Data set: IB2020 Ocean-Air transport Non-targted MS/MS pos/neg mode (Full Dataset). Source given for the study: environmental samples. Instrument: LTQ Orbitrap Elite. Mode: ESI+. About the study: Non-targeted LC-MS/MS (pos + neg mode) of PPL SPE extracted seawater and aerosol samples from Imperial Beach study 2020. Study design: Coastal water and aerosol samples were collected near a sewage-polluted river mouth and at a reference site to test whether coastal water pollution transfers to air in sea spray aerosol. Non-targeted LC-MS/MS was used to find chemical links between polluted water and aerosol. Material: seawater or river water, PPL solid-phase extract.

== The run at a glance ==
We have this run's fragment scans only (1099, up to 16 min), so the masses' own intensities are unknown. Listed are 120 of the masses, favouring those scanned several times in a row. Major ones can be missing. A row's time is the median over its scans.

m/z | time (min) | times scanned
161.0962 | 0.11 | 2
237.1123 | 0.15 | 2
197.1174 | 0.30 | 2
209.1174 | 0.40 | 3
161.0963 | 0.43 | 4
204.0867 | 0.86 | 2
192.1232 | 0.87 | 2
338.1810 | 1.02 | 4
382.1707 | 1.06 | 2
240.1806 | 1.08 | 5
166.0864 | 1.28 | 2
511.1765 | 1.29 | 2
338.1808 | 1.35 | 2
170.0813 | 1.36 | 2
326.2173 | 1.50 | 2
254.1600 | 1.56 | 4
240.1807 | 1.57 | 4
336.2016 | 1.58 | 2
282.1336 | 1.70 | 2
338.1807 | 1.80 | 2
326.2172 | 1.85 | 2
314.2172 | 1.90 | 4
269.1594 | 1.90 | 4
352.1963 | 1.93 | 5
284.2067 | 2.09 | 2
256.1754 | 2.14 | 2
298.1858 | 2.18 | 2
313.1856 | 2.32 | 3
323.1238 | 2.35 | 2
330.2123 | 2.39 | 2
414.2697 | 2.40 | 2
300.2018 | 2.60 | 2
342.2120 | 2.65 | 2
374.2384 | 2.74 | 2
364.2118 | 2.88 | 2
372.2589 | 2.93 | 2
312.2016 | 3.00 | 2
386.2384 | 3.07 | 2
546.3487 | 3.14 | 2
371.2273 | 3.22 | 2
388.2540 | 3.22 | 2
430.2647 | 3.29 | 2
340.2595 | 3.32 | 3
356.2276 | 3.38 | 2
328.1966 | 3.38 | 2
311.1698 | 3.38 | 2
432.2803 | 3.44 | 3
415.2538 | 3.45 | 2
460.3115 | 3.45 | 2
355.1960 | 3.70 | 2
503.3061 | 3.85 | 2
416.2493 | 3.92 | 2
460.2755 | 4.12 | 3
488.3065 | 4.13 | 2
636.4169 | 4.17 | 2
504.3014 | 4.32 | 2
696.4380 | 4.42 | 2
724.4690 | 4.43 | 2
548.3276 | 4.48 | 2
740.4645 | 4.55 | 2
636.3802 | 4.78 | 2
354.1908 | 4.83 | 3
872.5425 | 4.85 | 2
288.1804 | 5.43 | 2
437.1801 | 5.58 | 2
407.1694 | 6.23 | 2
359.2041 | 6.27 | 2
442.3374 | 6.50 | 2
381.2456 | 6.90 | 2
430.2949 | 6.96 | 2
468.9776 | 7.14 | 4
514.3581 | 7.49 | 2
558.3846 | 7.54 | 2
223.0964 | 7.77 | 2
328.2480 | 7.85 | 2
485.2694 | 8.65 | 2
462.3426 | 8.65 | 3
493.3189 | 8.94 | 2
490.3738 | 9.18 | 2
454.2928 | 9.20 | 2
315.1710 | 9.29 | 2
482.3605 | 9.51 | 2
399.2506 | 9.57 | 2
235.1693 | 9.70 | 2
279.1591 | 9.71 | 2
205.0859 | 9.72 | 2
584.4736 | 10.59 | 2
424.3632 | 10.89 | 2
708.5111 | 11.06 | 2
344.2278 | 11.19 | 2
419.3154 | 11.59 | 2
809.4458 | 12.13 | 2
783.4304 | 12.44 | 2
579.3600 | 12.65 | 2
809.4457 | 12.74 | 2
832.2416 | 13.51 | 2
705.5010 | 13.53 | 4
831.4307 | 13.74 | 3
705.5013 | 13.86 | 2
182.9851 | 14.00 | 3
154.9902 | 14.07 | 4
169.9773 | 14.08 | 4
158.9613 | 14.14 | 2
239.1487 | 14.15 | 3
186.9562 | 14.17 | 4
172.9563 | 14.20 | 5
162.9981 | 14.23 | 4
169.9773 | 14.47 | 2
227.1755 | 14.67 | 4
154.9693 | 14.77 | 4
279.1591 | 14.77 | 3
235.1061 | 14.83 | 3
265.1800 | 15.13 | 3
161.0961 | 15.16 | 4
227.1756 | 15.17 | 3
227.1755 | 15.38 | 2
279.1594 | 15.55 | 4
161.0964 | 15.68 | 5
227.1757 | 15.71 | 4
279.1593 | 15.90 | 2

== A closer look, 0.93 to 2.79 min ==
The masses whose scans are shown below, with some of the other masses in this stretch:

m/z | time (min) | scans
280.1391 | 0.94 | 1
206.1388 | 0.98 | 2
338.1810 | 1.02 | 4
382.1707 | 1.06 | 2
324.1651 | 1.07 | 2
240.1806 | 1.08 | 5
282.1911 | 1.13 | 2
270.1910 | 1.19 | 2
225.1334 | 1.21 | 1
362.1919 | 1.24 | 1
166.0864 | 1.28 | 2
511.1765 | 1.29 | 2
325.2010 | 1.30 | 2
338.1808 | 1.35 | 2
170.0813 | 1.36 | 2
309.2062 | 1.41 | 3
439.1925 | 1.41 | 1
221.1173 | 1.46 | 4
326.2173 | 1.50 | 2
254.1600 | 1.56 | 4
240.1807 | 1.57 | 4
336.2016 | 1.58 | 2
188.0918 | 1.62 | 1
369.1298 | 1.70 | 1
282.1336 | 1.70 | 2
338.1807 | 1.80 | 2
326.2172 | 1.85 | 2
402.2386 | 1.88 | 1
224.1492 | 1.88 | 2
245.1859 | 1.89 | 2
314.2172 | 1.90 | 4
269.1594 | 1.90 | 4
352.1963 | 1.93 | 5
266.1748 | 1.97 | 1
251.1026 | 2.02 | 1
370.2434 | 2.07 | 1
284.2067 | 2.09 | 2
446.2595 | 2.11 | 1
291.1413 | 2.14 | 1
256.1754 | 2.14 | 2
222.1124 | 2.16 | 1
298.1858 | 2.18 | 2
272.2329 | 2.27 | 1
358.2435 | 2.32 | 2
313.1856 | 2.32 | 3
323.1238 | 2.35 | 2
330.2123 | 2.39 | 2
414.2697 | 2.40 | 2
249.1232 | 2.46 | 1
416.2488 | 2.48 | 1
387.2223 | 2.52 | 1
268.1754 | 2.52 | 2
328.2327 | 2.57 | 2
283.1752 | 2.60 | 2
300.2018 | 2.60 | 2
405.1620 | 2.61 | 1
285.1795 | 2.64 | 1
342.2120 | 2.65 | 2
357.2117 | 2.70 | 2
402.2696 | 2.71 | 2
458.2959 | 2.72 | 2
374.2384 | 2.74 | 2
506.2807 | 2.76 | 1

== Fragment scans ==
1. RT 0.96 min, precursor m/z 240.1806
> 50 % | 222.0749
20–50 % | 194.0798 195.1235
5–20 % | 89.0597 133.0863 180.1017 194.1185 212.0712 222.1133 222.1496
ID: Ion formula C10H26NO5+; adduct and structure open. This scan alone may not settle the call.

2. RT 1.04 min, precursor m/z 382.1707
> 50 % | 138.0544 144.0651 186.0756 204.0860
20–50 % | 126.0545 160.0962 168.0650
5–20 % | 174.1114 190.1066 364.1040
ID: Ion C15H28NO10+, likely [M+H]+ of C15H27NO10; structure open. (p = 0.78).
Peak assignments: 204.0860 C8H14NO5+ (loss of C7H14O5); 190.1066 C8H16NO4+ (loss of C7H12O6); 186.0756 C8H12NO4+ (loss of C7H16O6); 174.1114 C8H16NO3+; 168.0650 C8H10NO3+; 160.0962 C7H14NO3+; 144.0651 C6H10NO3+; 138.0544 C7H8NO2+; 126.0545 C6H8NO2+
Candidates for C15H27NO10 [M+H]+, with the chance of each: alpha-Fucp-(1->3)-GlcpNAcOMe, COC1OC(CO)C(O)C(OC2OC(C)C(O)C(O)C2O)C1NC(C)=O (0.10); COC1OC(CO)C(OC2OC(C)C(O)C(O)C2O)C(O)C1NC(C)=O (0.04); something else (0.86)

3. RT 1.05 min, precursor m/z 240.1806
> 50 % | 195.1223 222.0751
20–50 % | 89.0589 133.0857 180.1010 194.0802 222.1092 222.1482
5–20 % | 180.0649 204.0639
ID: Tentative composition C10H26NO5+.

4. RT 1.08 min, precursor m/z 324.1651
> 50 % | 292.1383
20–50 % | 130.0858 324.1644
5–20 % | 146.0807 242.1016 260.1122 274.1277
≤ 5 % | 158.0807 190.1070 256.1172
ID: Ion C13H26NO8+, likely [M+H]+ of C13H25NO8; structure open. (p = 0.97). Likely class: Organooxygen compounds.
Peak assignments: 324.1644 C13H26NO8+ (precursor); 292.1383 C12H22NO7+ (loss of CH4O); 274.1277 C12H20NO6+; 260.1122 C11H18NO6+; 256.1172 C12H18NO5+; 242.1016 C11H16NO5+; 190.1070 C8H16NO4+ (loss of C5H10O4); 158.0807 C7H12NO3+ (loss of C6H14O5); 146.0807 C6H12NO3+ (loss of C7H14O5); 130.0858 C6H12NO2+ (loss of C7H14O6)

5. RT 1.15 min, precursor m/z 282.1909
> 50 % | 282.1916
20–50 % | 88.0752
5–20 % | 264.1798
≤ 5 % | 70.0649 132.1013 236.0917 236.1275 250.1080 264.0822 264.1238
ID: Ion C12H28NO6+, likely [M+H]+ of C12H27NO6; structure open. (p = 0.94).
Peak assignments: 282.1916 C12H28NO6+ (precursor); 264.1798 C12H26NO5+ (loss of H2O); 132.1013 C6H14NO2+ (loss of C6H14O4); 88.0752 C4H10NO+ (loss of C8H18O5)
Candidates for C12H27NO6 [M+H]+, with the chance of each: OCCNCCOCCOCCOCCOCCO (0.34); OCCOCCOCCOCCN(CCO)CCO (0.09); something else (0.57)

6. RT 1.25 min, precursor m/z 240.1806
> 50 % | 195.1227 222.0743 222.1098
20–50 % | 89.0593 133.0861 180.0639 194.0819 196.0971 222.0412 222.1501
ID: Ion formula C10H26NO5+; adduct and structure open. This scan alone may not settle the call.

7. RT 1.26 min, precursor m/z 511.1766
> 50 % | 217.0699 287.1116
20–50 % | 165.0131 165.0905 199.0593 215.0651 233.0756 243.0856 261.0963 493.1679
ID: Small ions: 165.0905 C10H13O2+. Formula: undetermined. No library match.

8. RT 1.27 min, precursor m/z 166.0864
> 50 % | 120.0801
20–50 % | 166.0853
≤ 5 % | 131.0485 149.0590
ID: Ion formula C9H12NO2+; adduct and structure open. (p = 1.00). Likely class: Carboxylic acids and derivatives.
Peak assignments: 166.0853 C9H12NO2+ (precursor); 131.0485 C9H7O+ (loss of H2O + NH3); 120.0801 C8H10N+ (loss of CH2O2)

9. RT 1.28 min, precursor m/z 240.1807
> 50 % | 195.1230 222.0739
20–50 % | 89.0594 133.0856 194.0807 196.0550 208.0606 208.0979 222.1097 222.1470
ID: Ion formula C10H26NO5+; adduct and structure open. This scan alone may not settle the call.

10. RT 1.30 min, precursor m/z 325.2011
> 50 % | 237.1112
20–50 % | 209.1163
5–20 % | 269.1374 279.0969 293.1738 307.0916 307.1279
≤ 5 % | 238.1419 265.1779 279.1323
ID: Tentative composition C18H29O5+. This spectrum alone may not be enough to confirm it. (p = 0.62).
Peak assignments: 293.1738 C17H25O4+ (loss of CH4O); 269.1374 C14H21O5+ (loss of C4H8); 237.1112 C13H17O4+ (loss of C5H12O); 209.1163 C12H17O3+ (loss of C6H12O2)

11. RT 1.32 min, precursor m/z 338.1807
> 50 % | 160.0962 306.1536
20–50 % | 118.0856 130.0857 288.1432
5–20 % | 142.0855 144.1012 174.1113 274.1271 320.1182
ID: Ion C14H28NO8+, likely [M+H]+ of C14H27NO8; structure open. (p = 0.97).
Peak assignments: 306.1536 C13H24NO7+ (loss of CH4O); 288.1432 C13H22NO6+; 274.1271 C12H20NO6+; 174.1113 C8H16NO3+ (loss of C6H12O5); 160.0962 C7H14NO3+ (loss of C7H14O5); 144.1012 C7H14NO2+ (loss of C7H14O6); 142.0855 C7H12NO2+ (loss of C7H16O6); 130.0857 C6H12NO2+; 118.0856 C5H12NO2+

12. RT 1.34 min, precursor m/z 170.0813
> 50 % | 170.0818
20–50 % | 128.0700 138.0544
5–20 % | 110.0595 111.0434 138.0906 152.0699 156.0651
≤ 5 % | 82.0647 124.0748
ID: Ion formula C8H12NO3+; adduct and structure open. (p = 1.00).
Peak assignments: 170.0818 C8H12NO3+ (precursor); 156.0651 C7H10NO3+ (loss of CH2); 152.0699 C8H10NO2+ (loss of H2O); 138.0544 C7H8NO2+ (loss of CH4O); 128.0700 C6H10NO2+ (loss of C2H2O); 124.0748 C7H10NO+ (loss of CH2O2); 111.0434 C6H7O2+ (loss of C2H5NO); 110.0595 C6H8NO+ (loss of C2H4O2); 82.0647 C5H8N+ (loss of C3H4O3)

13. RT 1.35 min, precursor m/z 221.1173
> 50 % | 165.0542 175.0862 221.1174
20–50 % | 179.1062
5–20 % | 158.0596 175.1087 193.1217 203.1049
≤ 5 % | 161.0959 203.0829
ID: Tentative composition C13H17O3+. (p = 0.70).
Peak assignments: 221.1174 C13H17O3+ (precursor); 203.1049 C13H15O2+ (loss of H2O); 193.1217 C12H17O2+ (loss of CO); 179.1062 C11H15O2+ (loss of C2H2O); 165.0542 C9H9O3+ (loss of C4H8); 161.0959 C11H13O+ (loss of C2H4O2)

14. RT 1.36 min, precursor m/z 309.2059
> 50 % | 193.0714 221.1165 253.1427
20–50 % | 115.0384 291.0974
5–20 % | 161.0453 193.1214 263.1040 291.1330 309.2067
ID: Ion formula C18H29O4+; adduct and structure open. (p = 0.94).
Peak assignments: 309.2067 C18H29O4+ (precursor); 253.1427 C14H21O4+ (loss of C4H8); 221.1165 C13H17O3+ (loss of C5H12O); 193.1214 C12H17O2+ (loss of C6H12O2); 115.0384 C5H7O3+ (loss of C13H22O)

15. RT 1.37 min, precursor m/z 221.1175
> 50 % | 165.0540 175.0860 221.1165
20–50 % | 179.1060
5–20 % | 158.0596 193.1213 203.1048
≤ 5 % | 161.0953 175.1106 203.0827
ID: Tentative composition C13H17O3+. (p = 0.70).
Peak assignments: 221.1165 C13H17O3+ (precursor); 193.1213 C12H17O2+ (loss of CO); 179.1060 C11H15O2+ (loss of C2H2O); 175.1106 C12H15O+ (loss of CH2O2); 165.0540 C9H9O3+ (loss of C4H8); 161.0953 C11H13O+ (loss of C2H4O2)

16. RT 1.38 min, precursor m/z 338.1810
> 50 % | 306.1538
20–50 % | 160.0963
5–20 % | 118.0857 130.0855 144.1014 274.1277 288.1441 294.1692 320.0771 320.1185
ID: Ion C14H28NO8+, likely [M+H]+ of C14H27NO8; structure open. (p = 0.97).
Peak assignments: 306.1538 C13H24NO7+ (loss of CH4O); 274.1277 C12H20NO6+; 160.0963 C7H14NO3+ (loss of C7H14O5); 144.1014 C7H14NO2+ (loss of C7H14O6); 130.0855 C6H12NO2+; 118.0857 C5H12NO2+

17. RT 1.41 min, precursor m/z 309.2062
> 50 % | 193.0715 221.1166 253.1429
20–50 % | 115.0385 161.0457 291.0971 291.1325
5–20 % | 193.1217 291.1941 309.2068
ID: Ion formula C18H29O4+; adduct and structure open. (p = 0.94).
Peak assignments: 309.2068 C18H29O4+ (precursor); 291.1941 C18H27O3+ (loss of H2O); 253.1429 C14H21O4+ (loss of C4H8); 221.1166 C13H17O3+ (loss of C5H12O); 193.1217 C12H17O2+ (loss of C6H12O2); 115.0385 C5H7O3+ (loss of C13H22O)

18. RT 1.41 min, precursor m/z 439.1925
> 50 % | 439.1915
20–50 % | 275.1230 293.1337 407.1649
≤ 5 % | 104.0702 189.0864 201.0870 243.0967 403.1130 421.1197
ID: Mass differences fit CH4O to 407.1649, C6H10O4 to 293.1337. Small ions: 104.0702 C4H10NO2+. Ranked ion formulas (unconfirmed): C17H31N2O11+ 0.34. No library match.

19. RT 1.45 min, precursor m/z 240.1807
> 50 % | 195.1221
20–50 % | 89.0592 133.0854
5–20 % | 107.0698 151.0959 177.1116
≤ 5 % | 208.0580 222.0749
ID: [M+NH4]+ of C10H22O5, probably 3,6,9,12-Tetraoxatetradecan-1-ol, CCOCCOCCOCCOCCO. (p = 0.72). Likely class: Organooxygen compounds.
Peak assignments: 195.1221 C8H19O5+ (loss of C2H7N); 177.1116 C8H17O4+; 151.0959 C6H15O4+ (loss of C4H11NO); 107.0698 C4H11O3+ (loss of C6H15NO2); 89.0592 C4H9O2+
Candidates for C10H22O5 [M+NH4]+, with the chance of each: 3,6,9,12-Tetraoxatetradecan-1-ol, CCOCCOCCOCCOCCO (0.72); something else (0.28)

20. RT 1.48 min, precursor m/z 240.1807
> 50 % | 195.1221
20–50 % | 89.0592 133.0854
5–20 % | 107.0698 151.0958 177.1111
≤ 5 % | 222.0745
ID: Ion C10H26NO5+, likely [M+NH4]+ of C10H22O5; structure open. (p = 0.94). Likely class: Organooxygen compounds.
Peak assignments: 195.1221 C8H19O5+ (loss of C2H7N); 177.1111 C8H17O4+; 151.0958 C6H15O4+ (loss of C4H11NO); 107.0698 C4H11O3+ (loss of C6H15NO2); 89.0592 C4H9O2+
Candidates for C10H22O5 [M+NH4]+, with the chance of each: 3,6,9,12-Tetraoxatetradecan-1-ol, CCOCCOCCOCCOCCO (0.43); something else (0.57)

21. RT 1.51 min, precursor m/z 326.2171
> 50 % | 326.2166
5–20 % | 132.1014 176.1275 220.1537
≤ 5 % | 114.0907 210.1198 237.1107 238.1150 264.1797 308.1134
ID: Ion C14H32NO7+, likely [M+H]+ of C14H31NO7; structure open. (p = 0.96).
Peak assignments: 326.2166 C14H32NO7+ (precursor); 264.1797 C12H26NO5+ (loss of C2H6O2); 220.1537 C10H22NO4+ (loss of C4H10O3); 176.1275 C8H18NO3+ (loss of C6H14O4); 132.1014 C6H14NO2+ (loss of C8H18O5); 114.0907 C6H12NO+
Candidates for C14H31NO7 [M+H]+, with the chance of each: OCCOCCOCCNCCOCCOCCOCCO (0.41); OCCOCCOCCN(CCOCCO)CCOCCO (0.21); 2-[bis[2-[2-(2-hydroxyethoxy)ethoxy]ethyl]amino]ethanol, OCCOCCOCCN(CCO)CCOCCOCCO (0.12); OCCOCCNCCOCCOCCOCCOCCO (0.04); OCCOCCOCCOCCN(CCO)CCOCCO (0.04); something else (0.18)

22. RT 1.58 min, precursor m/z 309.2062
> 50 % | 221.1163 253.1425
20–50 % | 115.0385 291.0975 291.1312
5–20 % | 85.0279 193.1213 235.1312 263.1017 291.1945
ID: Ion formula C18H29O4+; adduct and structure open. (p = 0.94).
Peak assignments: 291.1945 C18H27O3+ (loss of H2O); 253.1425 C14H21O4+ (loss of C4H8); 235.1312 C14H19O3+ (loss of C4H10O); 221.1163 C13H17O3+ (loss of C5H12O); 193.1213 C12H17O2+ (loss of C6H12O2); 115.0385 C5H7O3+ (loss of C13H22O); 85.0279 C4H5O2+

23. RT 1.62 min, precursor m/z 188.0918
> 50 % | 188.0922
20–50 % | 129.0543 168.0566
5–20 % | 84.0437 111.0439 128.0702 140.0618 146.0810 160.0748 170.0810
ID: Ion formula C8H14NO4+; adduct and structure open. (p = 0.94).
Peak assignments: 188.0922 C8H14NO4+ (precursor); 170.0810 C8H12NO3+ (loss of H2O); 146.0810 C6H12NO3+ (loss of C2H2O); 129.0543 C6H9O3+ (loss of C2H5NO); 128.0702 C6H10NO2+ (loss of C2H4O2); 111.0439 C6H7O2+ (loss of C2H7NO2); 84.0437 C4H6NO+ (loss of C4H8O3)

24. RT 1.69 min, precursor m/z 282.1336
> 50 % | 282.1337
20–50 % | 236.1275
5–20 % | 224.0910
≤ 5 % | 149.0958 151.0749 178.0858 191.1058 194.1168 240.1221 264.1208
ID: Ion C14H20NO5+, likely [M+H]+ of C14H19NO5; structure open. (p = 0.93). Likely class: Carboxylic acids and derivatives.
Peak assignments: 282.1337 C14H20NO5+ (precursor); 240.1221 C12H18NO4+ (loss of C2H2O); 236.1275 C13H18NO3+ (loss of CH2O2); 224.0910 C11H14NO4+ (loss of C3H6O); 194.1168 C11H16NO2+ (loss of C3H4O3); 191.1058 C12H15O2+ (loss of C2H5NO3); 178.0858 C10H12NO2+ (loss of C4H8O3); 151.0749 C9H11O2+ (loss of C5H9NO3); 149.0958 C10H13O+ (loss of C4H7NO4)
Candidates for C14H19NO5 [M+H]+, with the chance of each: CC(=O)C=CC=C(C)C1CNC(C(=O)O)C1CC(=O)O (in silico) (0.22); something else (0.78)

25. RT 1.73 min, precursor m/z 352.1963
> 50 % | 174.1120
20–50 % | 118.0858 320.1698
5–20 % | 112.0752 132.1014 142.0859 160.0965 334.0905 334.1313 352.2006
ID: Ion C15H30NO8+, likely [M+H]+ of C15H29NO8; structure open. (p = 0.94). Likely class: Organooxygen compounds.
Peak assignments: 320.1698 C14H26NO7+ (loss of CH4O); 174.1120 C8H16NO3+ (loss of C7H14O5); 160.0965 C7H14NO3+ (loss of C8H16O5); 142.0859 C7H12NO2+; 132.1014 C6H14NO2+; 118.0858 C5H12NO2+; 112.0752 C6H10NO+

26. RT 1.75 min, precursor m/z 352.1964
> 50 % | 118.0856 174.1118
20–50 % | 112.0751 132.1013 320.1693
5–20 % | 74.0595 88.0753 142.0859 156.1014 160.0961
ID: Ion C15H30NO8+, likely [M+H]+ of C15H29NO8; structure open. (p = 0.94). Likely class: Organooxygen compounds.
Peak assignments: 320.1693 C14H26NO7+ (loss of CH4O); 174.1118 C8H16NO3+ (loss of C7H14O5); 160.0961 C7H14NO3+ (loss of C8H16O5); 156.1014 C8H14NO2+ (loss of C7H16O6); 142.0859 C7H12NO2+; 132.1013 C6H14NO2+; 118.0856 C5H12NO2+; 112.0751 C6H10NO+; 88.0753 C4H10NO+; 74.0595 C3H8NO+

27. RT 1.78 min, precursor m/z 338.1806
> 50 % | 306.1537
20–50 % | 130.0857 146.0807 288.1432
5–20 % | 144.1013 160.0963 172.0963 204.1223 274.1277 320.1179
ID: Ion C14H28NO8+, likely [M+H]+ of C14H27NO8; structure open. (p = 0.96). Likely class: Organooxygen compounds.
Peak assignments: 306.1537 C13H24NO7+ (loss of CH4O); 288.1432 C13H22NO6+; 274.1277 C12H20NO6+; 204.1223 C9H18NO4+ (loss of C5H10O4); 172.0963 C8H14NO3+ (loss of C6H14O5); 160.0963 C7H14NO3+ (loss of C7H14O5); 146.0807 C6H12NO3+ (loss of C8H16O5); 144.1013 C7H14NO2+ (loss of C7H14O6); 130.0857 C6H12NO2+

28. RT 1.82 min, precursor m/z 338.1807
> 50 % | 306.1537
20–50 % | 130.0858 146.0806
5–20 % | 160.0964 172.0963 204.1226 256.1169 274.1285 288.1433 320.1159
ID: Ion C14H28NO8+, likely [M+H]+ of C14H27NO8; structure open. (p = 0.96). Likely class: Organooxygen compounds.
Peak assignments: 306.1537 C13H24NO7+ (loss of CH4O); 288.1433 C13H22NO6+; 256.1169 C12H18NO5+; 204.1226 C9H18NO4+ (loss of C5H10O4); 172.0963 C8H14NO3+ (loss of C6H14O5); 160.0964 C7H14NO3+ (loss of C7H14O5); 146.0806 C6H12NO3+ (loss of C8H16O5); 130.0858 C6H12NO2+

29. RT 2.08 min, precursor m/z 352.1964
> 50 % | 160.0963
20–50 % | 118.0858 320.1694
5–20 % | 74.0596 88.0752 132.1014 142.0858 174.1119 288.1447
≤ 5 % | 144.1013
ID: Ion C15H30NO8+, likely [M+H]+ of C15H29NO8; structure open. (p = 0.96).
Peak assignments: 320.1694 C14H26NO7+ (loss of CH4O); 174.1119 C8H16NO3+ (loss of C7H14O5); 160.0963 C7H14NO3+ (loss of C8H16O5); 144.1013 C7H14NO2+; 142.0858 C7H12NO2+; 132.1014 C6H14NO2+; 118.0858 C5H12NO2+; 88.0752 C4H10NO+; 74.0596 C3H8NO+

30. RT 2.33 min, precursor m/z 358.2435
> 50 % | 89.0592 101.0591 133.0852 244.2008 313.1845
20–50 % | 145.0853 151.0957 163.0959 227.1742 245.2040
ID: Ion C15H36NO8+, likely [M+NH4]+ of C15H32O8; structure open. (p = 0.82).
Peak assignments: 313.1845 C13H29O8+ (loss of C2H7N); 163.0959 C7H15O4+; 151.0957 C6H15O4+; 145.0853 C7H13O3+; 133.0852 C6H13O3+; 101.0591 C5H9O2+; 89.0592 C4H9O2+

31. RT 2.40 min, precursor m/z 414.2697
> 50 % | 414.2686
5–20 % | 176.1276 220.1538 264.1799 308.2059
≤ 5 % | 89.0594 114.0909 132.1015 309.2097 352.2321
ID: Ion C18H40NO9+, likely [M+H]+ of C18H39NO9; structure open. (p = 0.82).
Peak assignments: 414.2686 C18H40NO9+ (precursor); 352.2321 C16H34NO7+ (loss of C2H6O2); 308.2059 C14H30NO6+ (loss of C4H10O3); 264.1799 C12H26NO5+ (loss of C6H14O4); 220.1538 C10H22NO4+ (loss of C8H18O5); 176.1276 C8H18NO3+; 132.1015 C6H14NO2+; 114.0909 C6H12NO+
Candidates for C18H39NO9 [M+H]+, with the chance of each: OCCOCCOCCNCCOCCOCCOCCOCCOCCO (0.19); OCCOCCOCCN(CCOCCOCCO)CCOCCOCCO (0.11); OCCOCCOCCOCCOCCN(CCOCCO)CCOCCO (in silico) (0.03); something else (0.67)

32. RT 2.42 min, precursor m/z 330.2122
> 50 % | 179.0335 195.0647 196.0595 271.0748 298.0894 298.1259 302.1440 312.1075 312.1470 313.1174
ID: Tentative composition C13H32NO8+. This ion alone may not settle the call.

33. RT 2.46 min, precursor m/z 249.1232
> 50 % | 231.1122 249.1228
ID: Ion C13H17N2O3+, likely [M+H]+ of C13H16N2O3; structure open. This scan alone may not settle the call. (p = 0.86).
Peak assignments: 249.1228 C13H17N2O3+ (precursor); 231.1122 C13H15N2O2+ (loss of H2O)
Candidates for C13H16N2O3 [M+H]+, with the chance of each: COc1ccc(C(O)c2nccn2C)cc1OC (0.09); (2,4-dimethoxyphenyl)-(1-methylimidazol-2-yl)methanol, COc1ccc(C(O)c2nccn2C)c(OC)c1 (0.03); something else (0.88)

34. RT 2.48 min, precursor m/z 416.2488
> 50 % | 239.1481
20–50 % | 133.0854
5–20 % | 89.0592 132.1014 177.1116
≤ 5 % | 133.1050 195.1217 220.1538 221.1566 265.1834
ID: Ion C17H38NO10+, likely [M+NH4]+ of C17H34O10; structure open. (p = 0.74).
Peak assignments: 239.1481 C10H23O6+ (loss of C7H15NO4); 177.1116 C8H17O4+; 133.0854 C6H13O3+; 89.0592 C4H9O2+

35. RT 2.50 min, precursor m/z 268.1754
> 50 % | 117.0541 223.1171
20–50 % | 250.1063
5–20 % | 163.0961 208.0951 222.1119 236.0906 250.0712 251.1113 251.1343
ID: Ion C11H26NO6+, likely [M+NH4]+ of C11H22O6; structure open. This scan alone may not settle the call. (p = 0.76).
Peak assignments: 223.1171 C9H19O6+ (loss of C2H7N); 163.0961 C7H15O4+ (loss of C4H11NO2); 117.0541 C5H9O3+

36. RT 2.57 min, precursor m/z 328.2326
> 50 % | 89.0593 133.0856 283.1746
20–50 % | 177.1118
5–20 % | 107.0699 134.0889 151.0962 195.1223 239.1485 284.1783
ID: Tentatively CCOCCOCCOCCOCCOCCOCCO (C14H30O7, [M+NH4]+). (p = 0.62).
Peak assignments: 283.1746 C12H27O7+ (loss of C2H7N); 239.1485 C10H23O6+ (loss of C4H11NO); 195.1223 C8H19O5+ (loss of C6H15NO2); 177.1118 C8H17O4+; 151.0962 C6H15O4+ (loss of C8H19NO3); 133.0856 C6H13O3+; 107.0699 C4H11O3+; 89.0593 C4H9O2+
Candidates for C14H30O7 [M+NH4]+, with the chance of each: CCOCCOCCOCCOCCOCCOCCO (0.62); something else (0.38)

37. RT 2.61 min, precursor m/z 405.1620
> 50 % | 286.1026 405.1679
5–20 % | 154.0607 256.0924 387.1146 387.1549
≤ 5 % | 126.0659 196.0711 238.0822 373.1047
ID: Small ions: 154.0607 C6H8N3O2+. Ranked ion formulas (unconfirmed): C15H25N4O9+ 0.26. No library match.

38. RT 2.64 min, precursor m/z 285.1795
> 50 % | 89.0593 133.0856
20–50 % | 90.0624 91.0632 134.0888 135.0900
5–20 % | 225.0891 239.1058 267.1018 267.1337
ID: Small ions: 133.0856 C6H13O3+, 89.0593 C4H9O2+. Possible markers: 133.0856 (polyethylene glycol unit), 89.0593 (polyethylene glycol unit). Formula: undetermined. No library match.

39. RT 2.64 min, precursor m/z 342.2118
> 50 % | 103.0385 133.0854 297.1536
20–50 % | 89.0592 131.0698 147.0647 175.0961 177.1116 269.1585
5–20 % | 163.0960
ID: [M+NH4]+ of C14H28O8; a weak lead is CCOC(=O)COCCOCCOCCOCCOCCO or something close to it. (p = 0.51).
Peak assignments: 297.1536 C12H25O8+ (loss of C2H7N); 269.1585 C11H25O7+ (loss of C3H7NO); 177.1116 C8H17O4+ (loss of C6H15NO4); 175.0961 C8H15O4+; 163.0960 C7H15O4+ (loss of C7H17NO4); 147.0647 C6H11O4+; 133.0854 C6H13O3+; 131.0698 C6H11O3+; 103.0385 C4H7O3+; 89.0592 C4H9O2+
Candidates for C14H28O8 [M+NH4]+, with the chance of each: CCOC(=O)COCCOCCOCCOCCOCCO (0.42); something else (0.58)

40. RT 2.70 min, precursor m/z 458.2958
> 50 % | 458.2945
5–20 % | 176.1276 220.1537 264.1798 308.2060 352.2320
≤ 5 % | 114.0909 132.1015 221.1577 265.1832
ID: Ion C20H44NO10+, likely [M+H]+ of C20H43NO10; structure open. (p = 0.79).
Peak assignments: 458.2945 C20H44NO10+ (precursor); 352.2320 C16H34NO7+ (loss of C4H10O3); 308.2060 C14H30NO6+ (loss of C6H14O4); 264.1798 C12H26NO5+ (loss of C8H18O5); 220.1537 C10H22NO4+; 176.1276 C8H18NO3+; 132.1015 C6H14NO2+; 114.0909 C6H12NO+
Candidates for C20H43NO10 [M+H]+, with the chance of each: OCCOCCOCCOCCNCCOCCOCCOCCOCCOCCO (0.26); OCCOCCOCCOCCN(CCOCCOCCO)CCOCCOCCO (in silico) (0.03); OCCOCCOCCOCCN(CCOCCO)CCOCCOCCOCCO (in silico) (0.03); something else (0.68)

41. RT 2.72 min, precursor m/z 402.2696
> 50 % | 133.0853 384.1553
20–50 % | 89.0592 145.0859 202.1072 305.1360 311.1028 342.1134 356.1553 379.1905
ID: Tentative composition C17H40NO9+.

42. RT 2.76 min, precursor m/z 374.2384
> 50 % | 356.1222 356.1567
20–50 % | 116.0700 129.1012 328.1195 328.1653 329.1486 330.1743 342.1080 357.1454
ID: Ion formula C15H36NO9+; adduct and structure open. This scan alone may not settle the call.

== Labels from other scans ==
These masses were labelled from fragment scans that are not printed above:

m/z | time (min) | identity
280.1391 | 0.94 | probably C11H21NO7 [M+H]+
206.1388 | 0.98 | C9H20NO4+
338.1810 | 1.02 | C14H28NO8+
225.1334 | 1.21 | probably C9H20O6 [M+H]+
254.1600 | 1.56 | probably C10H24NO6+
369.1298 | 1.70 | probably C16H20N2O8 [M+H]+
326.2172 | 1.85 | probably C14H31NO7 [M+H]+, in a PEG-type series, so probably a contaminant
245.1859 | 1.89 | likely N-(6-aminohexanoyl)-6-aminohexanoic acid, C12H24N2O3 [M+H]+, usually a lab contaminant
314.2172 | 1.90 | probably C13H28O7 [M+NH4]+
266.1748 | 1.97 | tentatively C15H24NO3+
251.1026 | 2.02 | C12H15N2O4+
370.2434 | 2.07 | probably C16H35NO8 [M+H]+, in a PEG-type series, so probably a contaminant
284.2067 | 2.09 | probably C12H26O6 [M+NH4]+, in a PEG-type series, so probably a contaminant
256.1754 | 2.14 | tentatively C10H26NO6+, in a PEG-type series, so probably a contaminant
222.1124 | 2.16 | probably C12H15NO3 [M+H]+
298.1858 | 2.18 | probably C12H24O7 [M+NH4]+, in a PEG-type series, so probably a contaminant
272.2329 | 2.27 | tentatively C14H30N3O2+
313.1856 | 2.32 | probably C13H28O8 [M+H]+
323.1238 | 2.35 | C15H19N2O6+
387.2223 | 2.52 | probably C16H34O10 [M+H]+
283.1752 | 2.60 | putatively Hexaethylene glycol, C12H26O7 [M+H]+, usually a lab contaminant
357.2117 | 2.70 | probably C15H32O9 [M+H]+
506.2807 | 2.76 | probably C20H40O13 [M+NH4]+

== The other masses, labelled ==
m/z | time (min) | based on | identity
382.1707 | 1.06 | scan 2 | probably C15H27NO10 [M+H]+
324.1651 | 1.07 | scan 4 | probably C13H25NO8 [M+H]+
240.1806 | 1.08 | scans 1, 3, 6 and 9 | probably C10H26NO5+
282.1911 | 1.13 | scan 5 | probably C12H27NO6 [M+H]+
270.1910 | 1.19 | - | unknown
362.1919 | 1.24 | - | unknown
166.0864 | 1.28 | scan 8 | C9H12NO2+
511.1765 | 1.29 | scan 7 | unknown
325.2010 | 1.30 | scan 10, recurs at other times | tentatively C18H29O5+ (perhaps background, or a peak's tail)
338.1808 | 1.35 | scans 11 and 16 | probably C14H27NO8 [M+H]+
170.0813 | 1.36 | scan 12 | C8H12NO3+
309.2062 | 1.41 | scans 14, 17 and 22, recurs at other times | C18H29O4+ (perhaps background, or a peak's tail)
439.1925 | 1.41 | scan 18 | unknown
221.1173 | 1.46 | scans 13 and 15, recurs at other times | tentatively C13H17O3+ (perhaps background, or a peak's tail)
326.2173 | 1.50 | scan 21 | probably C14H31NO7 [M+H]+
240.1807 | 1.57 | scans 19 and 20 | likely 3,6,9,12-Tetraoxatetradecan-1-ol, C10H22O5 [M+NH4]+, usually a lab contaminant
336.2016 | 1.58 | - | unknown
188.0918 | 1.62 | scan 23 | C8H14NO4+
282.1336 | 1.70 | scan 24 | probably C14H19NO5 [M+H]+
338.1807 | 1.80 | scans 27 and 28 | probably C14H27NO8 [M+H]+
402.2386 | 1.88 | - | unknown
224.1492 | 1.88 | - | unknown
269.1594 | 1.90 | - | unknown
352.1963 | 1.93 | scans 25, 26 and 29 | probably C15H29NO8 [M+H]+
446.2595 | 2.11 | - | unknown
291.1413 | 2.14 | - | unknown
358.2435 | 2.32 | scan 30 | probably C15H32O8 [M+NH4]+
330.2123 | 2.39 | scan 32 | tentatively C13H32NO8+
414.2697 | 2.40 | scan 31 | probably C18H39NO9 [M+H]+, in a PEG-type series, so probably a contaminant
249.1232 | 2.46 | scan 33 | probably C13H16N2O3 [M+H]+
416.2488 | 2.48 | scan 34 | probably C17H34O10 [M+NH4]+
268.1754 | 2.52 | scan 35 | probably C11H22O6 [M+NH4]+, in a PEG-type series, so probably a contaminant
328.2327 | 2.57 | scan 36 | tentatively CCOCCOCCOCCOCCOCCOCCO, C14H30O7 [M+NH4]+, usually a lab contaminant
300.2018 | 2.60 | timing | probably [M+NH4]+ of the molecule that gives 283.1752 (putatively Hexaethylene glycol), usually a lab contaminant
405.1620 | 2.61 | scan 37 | unknown
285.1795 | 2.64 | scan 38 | unknown
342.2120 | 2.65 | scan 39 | tentatively CCOC(=O)COCCOCCOCCOCCOCCO or an isomer, C14H28O8 [M+NH4]+, usually a lab contaminant
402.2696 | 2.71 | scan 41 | tentatively C17H40NO9+
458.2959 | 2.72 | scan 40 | probably C20H43NO10 [M+H]+, in a PEG-type series, so probably a contaminant
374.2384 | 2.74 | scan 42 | probably C15H36NO9+

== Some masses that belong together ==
- At 2.60 min, 2 masses probably come from one molecule, putatively Hexaethylene glycol (C12H26O7), usually a lab contaminant: 283.1752 [M+H]+ and 300.2018 [M+NH4]+.